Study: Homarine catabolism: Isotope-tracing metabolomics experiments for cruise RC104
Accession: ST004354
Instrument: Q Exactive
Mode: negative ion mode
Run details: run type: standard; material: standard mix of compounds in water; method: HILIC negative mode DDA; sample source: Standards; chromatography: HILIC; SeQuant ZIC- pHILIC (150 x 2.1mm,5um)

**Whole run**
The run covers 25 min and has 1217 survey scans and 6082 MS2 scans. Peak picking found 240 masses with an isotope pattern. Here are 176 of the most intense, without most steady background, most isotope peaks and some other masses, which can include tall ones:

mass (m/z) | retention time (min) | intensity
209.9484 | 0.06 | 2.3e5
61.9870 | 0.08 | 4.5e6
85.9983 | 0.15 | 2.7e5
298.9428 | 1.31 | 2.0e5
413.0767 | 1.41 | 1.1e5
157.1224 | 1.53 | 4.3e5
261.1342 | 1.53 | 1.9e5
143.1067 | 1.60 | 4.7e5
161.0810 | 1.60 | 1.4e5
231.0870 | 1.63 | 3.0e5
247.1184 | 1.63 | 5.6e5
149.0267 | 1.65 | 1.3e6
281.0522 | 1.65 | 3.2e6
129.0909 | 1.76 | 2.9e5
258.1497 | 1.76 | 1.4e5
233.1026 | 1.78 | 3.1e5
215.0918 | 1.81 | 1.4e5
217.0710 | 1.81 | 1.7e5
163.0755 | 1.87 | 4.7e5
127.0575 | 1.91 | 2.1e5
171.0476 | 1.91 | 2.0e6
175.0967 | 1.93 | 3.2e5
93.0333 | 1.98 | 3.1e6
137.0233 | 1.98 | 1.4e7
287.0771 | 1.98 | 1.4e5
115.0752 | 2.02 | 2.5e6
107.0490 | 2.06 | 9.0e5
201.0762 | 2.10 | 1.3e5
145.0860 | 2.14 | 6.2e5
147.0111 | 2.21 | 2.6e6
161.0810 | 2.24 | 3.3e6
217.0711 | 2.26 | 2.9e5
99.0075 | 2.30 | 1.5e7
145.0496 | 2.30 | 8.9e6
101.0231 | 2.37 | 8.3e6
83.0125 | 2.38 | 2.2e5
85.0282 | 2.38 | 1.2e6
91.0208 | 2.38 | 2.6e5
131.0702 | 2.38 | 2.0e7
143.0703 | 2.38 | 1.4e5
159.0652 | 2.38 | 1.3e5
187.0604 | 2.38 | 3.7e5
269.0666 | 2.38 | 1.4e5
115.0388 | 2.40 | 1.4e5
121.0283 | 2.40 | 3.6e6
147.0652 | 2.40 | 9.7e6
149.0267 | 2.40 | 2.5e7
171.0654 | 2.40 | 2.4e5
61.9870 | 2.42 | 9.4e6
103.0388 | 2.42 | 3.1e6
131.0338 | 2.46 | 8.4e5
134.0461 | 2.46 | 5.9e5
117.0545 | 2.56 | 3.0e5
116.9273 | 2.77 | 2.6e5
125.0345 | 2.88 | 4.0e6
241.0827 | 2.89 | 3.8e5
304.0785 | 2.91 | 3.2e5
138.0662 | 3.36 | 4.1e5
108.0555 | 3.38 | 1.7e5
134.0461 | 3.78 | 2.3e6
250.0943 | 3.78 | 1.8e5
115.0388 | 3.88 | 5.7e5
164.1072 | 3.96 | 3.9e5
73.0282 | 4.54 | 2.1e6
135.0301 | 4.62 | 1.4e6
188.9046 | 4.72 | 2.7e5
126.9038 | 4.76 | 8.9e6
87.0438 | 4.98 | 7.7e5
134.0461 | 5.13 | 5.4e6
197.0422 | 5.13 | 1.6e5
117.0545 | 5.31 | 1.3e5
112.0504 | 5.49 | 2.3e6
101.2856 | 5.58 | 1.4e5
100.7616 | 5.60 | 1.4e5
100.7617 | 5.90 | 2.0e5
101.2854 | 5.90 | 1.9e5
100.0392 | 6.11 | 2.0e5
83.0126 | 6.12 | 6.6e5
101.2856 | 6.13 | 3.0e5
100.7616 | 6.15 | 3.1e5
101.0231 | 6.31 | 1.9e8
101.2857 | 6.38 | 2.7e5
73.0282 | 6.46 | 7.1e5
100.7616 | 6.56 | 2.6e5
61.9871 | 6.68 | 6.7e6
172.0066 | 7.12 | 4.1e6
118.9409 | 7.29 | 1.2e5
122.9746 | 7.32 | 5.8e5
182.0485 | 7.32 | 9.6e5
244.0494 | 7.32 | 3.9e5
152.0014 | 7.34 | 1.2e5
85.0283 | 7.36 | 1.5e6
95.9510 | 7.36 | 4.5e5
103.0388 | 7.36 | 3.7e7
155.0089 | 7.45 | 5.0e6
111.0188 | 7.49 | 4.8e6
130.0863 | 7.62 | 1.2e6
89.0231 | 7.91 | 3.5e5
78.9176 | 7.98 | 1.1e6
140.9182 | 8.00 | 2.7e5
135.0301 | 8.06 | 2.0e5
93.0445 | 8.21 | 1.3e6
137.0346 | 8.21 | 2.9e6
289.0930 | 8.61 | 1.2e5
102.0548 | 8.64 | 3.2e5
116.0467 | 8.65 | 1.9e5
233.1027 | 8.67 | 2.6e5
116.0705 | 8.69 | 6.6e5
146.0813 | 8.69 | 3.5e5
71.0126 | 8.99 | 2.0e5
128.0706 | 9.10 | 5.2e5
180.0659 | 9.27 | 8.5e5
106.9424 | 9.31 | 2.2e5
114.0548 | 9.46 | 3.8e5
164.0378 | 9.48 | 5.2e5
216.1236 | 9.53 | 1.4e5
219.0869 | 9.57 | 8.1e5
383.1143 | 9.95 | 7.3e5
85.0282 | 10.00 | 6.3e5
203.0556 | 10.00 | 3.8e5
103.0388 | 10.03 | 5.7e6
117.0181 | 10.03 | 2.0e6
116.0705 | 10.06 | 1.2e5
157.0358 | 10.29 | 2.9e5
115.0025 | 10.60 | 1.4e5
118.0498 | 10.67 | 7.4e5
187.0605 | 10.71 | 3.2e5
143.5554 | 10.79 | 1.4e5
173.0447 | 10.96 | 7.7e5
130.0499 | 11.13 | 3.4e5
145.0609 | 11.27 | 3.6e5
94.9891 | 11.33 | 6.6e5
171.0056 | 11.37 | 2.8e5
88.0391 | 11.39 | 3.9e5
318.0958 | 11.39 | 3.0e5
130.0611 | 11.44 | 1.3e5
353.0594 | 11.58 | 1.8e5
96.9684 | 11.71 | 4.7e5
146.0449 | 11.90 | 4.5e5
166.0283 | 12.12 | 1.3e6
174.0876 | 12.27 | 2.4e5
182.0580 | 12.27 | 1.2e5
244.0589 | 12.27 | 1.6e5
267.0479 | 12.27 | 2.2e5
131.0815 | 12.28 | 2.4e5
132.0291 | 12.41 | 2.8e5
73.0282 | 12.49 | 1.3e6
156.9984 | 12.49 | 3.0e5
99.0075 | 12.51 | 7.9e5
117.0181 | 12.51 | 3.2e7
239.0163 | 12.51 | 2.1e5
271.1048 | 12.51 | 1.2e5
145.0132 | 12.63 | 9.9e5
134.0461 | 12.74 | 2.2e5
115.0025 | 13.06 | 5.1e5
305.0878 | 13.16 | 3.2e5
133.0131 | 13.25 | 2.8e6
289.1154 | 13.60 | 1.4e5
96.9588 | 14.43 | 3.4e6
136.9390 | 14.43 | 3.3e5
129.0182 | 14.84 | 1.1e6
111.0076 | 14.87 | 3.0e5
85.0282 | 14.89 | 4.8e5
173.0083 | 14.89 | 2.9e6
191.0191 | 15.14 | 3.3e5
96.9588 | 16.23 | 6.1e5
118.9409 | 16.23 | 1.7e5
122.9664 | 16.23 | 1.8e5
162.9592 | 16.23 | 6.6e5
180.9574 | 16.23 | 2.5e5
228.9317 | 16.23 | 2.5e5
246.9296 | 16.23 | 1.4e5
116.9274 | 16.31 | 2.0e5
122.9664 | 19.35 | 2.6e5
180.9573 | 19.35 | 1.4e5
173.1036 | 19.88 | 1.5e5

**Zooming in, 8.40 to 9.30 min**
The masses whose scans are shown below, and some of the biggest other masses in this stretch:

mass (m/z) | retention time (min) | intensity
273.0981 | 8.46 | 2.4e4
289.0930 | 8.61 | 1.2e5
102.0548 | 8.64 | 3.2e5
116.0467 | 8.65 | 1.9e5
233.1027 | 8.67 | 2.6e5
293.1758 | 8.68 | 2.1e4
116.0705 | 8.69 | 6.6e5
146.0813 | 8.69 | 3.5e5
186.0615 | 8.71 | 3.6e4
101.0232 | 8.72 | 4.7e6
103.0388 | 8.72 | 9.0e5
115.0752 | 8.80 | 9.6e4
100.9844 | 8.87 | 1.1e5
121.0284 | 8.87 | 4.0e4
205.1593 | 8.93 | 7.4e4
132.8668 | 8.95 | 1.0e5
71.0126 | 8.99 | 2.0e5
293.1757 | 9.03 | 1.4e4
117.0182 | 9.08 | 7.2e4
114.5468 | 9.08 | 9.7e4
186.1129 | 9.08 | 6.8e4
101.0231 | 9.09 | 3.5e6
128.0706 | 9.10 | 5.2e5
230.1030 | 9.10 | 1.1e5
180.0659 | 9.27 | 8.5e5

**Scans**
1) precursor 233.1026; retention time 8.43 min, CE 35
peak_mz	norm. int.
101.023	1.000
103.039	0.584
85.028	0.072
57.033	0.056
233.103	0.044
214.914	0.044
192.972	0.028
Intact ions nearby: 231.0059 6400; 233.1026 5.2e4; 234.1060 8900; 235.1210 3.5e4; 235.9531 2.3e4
Tentative composition C10H17O6-. (p = 0.51).
Peak formulas, by exact mass: 57.033 = C3H5O-; 85.028 = C4H5O2-; 101.023 = C4H5O3-; 103.039 = C4H7O3-; 233.103 = C10H17O6- (precursor)

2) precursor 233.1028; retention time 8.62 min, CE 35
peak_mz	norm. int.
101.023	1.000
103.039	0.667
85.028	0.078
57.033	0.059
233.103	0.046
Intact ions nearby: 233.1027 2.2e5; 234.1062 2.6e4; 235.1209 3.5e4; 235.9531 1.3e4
Tentative composition C10H17O6-. (p = 0.51).
Peak formulas, by exact mass: 57.033 = C3H5O-; 85.028 = C4H5O2-; 101.023 = C4H5O3-; 103.039 = C4H7O3-; 233.103 = C10H17O6- (precursor)

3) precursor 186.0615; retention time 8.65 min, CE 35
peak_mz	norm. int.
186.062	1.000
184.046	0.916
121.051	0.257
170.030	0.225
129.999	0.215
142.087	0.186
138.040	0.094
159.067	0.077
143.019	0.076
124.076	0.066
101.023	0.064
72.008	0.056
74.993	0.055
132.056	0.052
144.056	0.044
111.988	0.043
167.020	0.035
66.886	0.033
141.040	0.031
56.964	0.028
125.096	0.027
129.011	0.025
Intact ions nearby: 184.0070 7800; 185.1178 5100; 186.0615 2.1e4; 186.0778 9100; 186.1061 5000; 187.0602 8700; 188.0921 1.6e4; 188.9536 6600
Losses from the precursor: C4H8 to 129.999.

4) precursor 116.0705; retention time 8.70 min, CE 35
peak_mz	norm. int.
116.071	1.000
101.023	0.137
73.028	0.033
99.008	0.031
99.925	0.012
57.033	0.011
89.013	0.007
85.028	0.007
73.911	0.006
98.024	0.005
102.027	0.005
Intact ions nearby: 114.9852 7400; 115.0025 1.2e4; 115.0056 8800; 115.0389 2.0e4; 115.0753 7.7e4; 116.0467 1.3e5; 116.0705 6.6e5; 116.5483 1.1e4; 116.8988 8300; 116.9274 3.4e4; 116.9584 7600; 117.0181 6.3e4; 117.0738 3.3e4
Tentative composition C5H10NO2-.

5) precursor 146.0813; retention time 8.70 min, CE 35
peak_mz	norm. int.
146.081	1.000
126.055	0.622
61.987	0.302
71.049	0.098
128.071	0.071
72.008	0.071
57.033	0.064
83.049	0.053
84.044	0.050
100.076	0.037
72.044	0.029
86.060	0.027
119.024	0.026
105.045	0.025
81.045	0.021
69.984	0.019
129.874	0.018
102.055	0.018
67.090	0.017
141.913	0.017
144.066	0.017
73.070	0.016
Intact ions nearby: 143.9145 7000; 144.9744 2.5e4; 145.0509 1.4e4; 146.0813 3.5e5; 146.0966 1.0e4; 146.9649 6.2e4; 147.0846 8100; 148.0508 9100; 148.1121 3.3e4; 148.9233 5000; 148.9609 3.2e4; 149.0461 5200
Composition C6H12NO3-; not identified further.

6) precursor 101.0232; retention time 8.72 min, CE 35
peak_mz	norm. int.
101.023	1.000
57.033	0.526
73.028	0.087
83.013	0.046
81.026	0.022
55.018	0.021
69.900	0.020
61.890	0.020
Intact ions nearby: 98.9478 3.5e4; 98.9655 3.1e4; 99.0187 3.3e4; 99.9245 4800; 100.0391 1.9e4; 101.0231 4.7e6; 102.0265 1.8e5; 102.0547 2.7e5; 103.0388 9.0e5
Composition C4H5O3-; not identified further. (p = 0.92).
Peak formulas, by exact mass: 57.033 = C3H5O-; 73.028 = C3H5O2-; 83.013 = C4H3O2-; 101.023 = C4H5O3- (precursor)

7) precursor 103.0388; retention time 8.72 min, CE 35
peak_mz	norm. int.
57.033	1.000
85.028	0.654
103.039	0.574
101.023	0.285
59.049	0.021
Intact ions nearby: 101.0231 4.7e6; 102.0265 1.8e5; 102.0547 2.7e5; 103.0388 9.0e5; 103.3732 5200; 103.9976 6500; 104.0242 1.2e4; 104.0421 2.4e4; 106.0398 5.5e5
Composition C4H7O3-; not identified further. (p = 0.92).
Peak formulas, by exact mass: 57.033 = C3H5O-; 85.028 = C4H5O2-; 103.039 = C4H7O3- (precursor)

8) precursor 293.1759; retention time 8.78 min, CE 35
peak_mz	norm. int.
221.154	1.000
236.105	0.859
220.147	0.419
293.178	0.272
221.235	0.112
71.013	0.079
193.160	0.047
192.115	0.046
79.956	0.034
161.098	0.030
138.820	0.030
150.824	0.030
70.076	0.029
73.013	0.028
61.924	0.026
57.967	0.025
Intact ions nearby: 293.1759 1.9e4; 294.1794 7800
C17H25O4-; most likely C17H26O4 as [M-H]-. No structure assigned. (p = 0.97).
Peak formulas, by exact mass: 71.013 = C3H3O2-; 193.160 = C13H21O-; 221.154 = C14H21O2-
Structure candidates for C17H26O4 [M-H]-, most likely first: CC(C)(C)C1=CC(O)(CCC(=O)O)C=C(C(C)(C)C)C1=O, p=31%; CCOC(=O)C1=CC(O)(C(C)(C)C)C(=O)C(C(C)(C)C)=C1, p=4%; (3,5-ditert-butyl-4-hydroxyphenyl) 3-hydroxypropanoate, CC(C)(C)c1cc(OC(=O)CCO)cc(C(C)(C)C)c1O, p=4%; not listed, p=61%

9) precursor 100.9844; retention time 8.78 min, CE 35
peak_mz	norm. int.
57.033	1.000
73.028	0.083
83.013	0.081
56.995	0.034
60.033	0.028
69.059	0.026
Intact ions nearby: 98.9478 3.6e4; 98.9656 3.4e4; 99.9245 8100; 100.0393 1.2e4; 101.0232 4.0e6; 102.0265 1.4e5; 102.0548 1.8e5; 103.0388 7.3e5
No confident match or formula. The spectrum may be mixed.

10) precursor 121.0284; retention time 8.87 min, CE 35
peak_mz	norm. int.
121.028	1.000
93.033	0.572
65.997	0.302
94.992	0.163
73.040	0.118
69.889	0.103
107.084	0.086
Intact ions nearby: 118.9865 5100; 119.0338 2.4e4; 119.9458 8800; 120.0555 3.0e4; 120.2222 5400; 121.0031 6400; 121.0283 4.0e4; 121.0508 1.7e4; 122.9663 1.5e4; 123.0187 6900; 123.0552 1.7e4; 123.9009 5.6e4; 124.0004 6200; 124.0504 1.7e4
Losses from the precursor: CO to 93.033.

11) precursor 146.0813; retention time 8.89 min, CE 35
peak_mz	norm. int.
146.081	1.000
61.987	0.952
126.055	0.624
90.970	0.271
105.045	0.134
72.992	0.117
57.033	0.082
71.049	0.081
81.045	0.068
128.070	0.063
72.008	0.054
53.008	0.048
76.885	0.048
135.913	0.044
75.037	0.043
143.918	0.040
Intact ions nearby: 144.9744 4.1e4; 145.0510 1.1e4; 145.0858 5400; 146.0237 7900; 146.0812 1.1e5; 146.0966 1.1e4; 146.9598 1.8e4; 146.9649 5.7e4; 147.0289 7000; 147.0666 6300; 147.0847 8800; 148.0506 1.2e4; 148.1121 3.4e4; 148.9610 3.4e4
Composition C6H12NO3-; not identified further. (p = 1.00).
Peak formulas, by exact mass: 57.033 = C3H5O-; 71.049 = C4H7O-; 72.008 = C2H2NO2-; 72.992 = C2HO3-; 128.070 = C6H10NO2-; 146.081 = C6H12NO3- (precursor)

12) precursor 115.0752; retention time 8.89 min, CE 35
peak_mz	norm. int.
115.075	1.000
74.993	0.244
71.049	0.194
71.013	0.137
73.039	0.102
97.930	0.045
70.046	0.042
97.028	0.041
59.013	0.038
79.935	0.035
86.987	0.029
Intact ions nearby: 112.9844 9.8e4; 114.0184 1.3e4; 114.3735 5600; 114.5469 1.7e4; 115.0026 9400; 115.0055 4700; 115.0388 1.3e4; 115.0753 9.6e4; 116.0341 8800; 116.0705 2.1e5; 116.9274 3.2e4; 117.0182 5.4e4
Losses from the precursor: C4H8 to 59.013. By mass alone: 73.039 C2H5N2O-, 71.013 C3H3O2-, 59.013 C2H3O2-.

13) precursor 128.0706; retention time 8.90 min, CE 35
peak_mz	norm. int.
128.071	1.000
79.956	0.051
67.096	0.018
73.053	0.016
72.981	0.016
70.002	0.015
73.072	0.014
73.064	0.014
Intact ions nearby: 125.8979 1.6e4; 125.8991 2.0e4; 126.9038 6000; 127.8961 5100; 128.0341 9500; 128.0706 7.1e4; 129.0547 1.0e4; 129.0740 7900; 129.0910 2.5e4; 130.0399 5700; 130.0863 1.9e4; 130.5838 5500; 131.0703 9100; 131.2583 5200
Tentative composition C6H10NO2-. Another ion of the same compound would help confirm this.

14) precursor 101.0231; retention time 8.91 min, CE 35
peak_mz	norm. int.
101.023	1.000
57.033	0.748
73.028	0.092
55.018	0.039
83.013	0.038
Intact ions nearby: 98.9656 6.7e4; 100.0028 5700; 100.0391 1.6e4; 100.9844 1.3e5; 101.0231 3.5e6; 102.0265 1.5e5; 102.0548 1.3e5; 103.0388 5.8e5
Composition C4H5O3-; not identified further. (p = 0.92).
Peak formulas, by exact mass: 55.018 = C3H3O-; 57.033 = C3H5O-; 73.028 = C3H5O2-; 83.013 = C4H3O2-; 101.023 = C4H5O3- (precursor)

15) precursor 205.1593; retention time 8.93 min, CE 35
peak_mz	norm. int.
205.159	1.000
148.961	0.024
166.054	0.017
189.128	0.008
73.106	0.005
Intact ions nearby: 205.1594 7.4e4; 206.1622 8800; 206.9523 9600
Tentative composition C14H21O-. This scan alone may not settle the call.

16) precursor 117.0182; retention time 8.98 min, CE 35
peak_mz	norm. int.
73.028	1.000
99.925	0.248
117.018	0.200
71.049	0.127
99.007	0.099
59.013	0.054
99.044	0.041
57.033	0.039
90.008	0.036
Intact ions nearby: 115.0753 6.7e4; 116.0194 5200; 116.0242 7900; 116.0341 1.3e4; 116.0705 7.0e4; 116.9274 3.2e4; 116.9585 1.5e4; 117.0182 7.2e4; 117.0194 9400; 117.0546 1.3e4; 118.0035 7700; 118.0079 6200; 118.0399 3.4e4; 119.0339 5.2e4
Composition C4H5O4-; not identified further. (p = 1.00).
Peak formulas, by exact mass: 59.013 = C2H3O2-; 73.028 = C3H5O2-; 99.007 = C4H3O3-; 117.018 = C4H5O4- (precursor)

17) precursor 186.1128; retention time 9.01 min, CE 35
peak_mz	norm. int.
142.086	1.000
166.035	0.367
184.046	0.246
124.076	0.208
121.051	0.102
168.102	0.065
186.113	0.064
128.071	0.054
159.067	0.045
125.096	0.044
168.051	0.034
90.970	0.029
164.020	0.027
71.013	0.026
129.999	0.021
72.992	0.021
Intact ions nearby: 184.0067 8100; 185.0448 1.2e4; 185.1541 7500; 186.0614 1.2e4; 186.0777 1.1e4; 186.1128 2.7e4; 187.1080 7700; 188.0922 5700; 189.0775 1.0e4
C9H16NO3-; most likely C9H17NO3 as [M-H]-. No structure assigned. (p = 0.81).
Peak formulas, by exact mass: 124.076 = C7H10NO-; 125.096 = C8H13O-; 128.071 = C6H10NO2-; 142.086 = C7H12NO2-; 168.102 = C9H14NO2-; 186.113 = C9H16NO3- (precursor)

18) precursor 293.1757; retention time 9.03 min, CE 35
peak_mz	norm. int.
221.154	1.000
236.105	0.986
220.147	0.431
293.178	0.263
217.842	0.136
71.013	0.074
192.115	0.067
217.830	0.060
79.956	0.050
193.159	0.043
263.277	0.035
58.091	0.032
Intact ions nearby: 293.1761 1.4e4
C17H25O4-; most likely C17H26O4 as [M-H]-. No structure assigned. (p = 0.97).
Peak formulas, by exact mass: 71.013 = C3H3O2-; 193.159 = C13H21O-; 221.154 = C14H21O2-
Structure candidates for C17H26O4 [M-H]-, most likely first: CC(C)(C)C1=CC(O)(CCC(=O)O)C=C(C(C)(C)C)C1=O, p=31%; CCOC(=O)C1=CC(O)(C(C)(C)C)C(=O)C(C(C)(C)C)=C1, p=4%; (3,5-ditert-butyl-4-hydroxyphenyl) 3-hydroxypropanoate, CC(C)(C)c1cc(OC(=O)CCO)cc(C(C)(C)C)c1O, p=4%; not listed, p=61%

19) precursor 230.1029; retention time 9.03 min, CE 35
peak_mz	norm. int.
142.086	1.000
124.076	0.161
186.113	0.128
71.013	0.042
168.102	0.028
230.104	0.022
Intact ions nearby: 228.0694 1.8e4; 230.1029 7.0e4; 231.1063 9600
C10H16NO5-; most likely C10H17NO5 as [M-H]-. No structure assigned. (p = 0.78). Likely class: Carboxylic acids and derivatives.
Peak formulas, by exact mass: 71.013 = C3H3O2-; 124.076 = C7H10NO-; 142.086 = C7H12NO2-; 186.113 = C9H16NO3-; 230.104 = C10H16NO5- (precursor)

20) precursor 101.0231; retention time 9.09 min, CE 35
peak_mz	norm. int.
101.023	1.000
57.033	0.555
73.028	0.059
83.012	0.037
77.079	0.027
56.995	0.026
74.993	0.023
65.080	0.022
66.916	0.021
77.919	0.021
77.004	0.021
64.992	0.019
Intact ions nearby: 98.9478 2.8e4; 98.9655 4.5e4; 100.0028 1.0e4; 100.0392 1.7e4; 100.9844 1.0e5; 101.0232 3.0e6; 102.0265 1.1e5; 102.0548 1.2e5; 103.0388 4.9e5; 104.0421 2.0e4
Composition C4H5O3-; not identified further. (p = 0.92).
Peak formulas, by exact mass: 57.033 = C3H5O-; 73.028 = C3H5O2-; 83.012 = C4H3O2-; 101.023 = C4H5O3- (precursor)

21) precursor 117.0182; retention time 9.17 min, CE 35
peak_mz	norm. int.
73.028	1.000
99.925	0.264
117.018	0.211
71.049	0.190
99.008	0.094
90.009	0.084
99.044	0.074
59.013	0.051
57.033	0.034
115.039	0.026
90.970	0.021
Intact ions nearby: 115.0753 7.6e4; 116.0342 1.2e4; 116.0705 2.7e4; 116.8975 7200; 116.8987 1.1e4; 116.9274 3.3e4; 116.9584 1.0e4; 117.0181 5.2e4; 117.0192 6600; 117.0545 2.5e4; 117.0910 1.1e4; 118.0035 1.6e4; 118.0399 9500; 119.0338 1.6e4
Losses from the precursor: CO2 to 73.028. Tentative formulas, best first: C4H5O4-, score 0.85. If C4H5O4-: fragment formulas: 99.008 C4H3O3-, 73.028 C3H5O2-, 59.013 C2H3O2-. The spectrum may be mixed.

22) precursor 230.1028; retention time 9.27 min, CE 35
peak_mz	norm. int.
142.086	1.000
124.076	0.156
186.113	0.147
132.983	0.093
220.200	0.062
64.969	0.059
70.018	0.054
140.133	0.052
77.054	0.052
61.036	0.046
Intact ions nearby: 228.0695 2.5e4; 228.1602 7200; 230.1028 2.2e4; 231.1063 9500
No annotation.

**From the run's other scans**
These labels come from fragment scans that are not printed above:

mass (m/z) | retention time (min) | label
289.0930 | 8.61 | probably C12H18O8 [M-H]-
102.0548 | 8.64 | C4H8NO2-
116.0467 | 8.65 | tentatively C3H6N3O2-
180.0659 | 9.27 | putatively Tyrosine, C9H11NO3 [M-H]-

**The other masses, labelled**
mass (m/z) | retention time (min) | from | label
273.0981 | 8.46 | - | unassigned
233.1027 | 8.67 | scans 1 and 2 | tentatively C10H17O6-
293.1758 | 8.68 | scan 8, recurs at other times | probably C17H26O4 [M-H]- (perhaps background, or a peak's tail)
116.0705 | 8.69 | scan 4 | tentatively C5H10NO2-
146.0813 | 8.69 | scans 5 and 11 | probably C6H12NO3-
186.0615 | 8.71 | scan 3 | unassigned
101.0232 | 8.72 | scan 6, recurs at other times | C4H5O3- (perhaps background, or a peak's tail)
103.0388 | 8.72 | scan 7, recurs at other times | C4H7O3- (perhaps background, or a peak's tail)
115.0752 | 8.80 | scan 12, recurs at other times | unassigned (perhaps background, or a peak's tail)
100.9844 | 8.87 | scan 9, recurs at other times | unassigned (perhaps background, or a peak's tail)
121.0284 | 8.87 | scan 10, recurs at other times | unassigned (perhaps background, or a peak's tail)
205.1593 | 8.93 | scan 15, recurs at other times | tentatively C14H21O- (perhaps background, or a peak's tail)
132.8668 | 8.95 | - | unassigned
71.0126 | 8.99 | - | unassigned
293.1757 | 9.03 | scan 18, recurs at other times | probably C17H26O4 [M-H]- (perhaps background, or a peak's tail)
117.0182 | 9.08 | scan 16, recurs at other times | C4H5O4- (perhaps background, or a peak's tail)
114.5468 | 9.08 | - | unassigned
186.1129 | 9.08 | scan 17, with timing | C9H16NO3-, probably an in-source fragment of the molecule that gives 230.1030 (C10H17NO5)
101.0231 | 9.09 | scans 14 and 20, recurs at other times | C4H5O3- (perhaps background, or a peak's tail)
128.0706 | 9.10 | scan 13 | tentatively C6H10NO2-
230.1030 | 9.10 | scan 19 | probably C10H17NO5 [M-H]-

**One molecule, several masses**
- At 9.10 min, 2 masses probably come from one molecule, C10H17NO5: 230.1030 [M-H]- and 186.1129 fragment.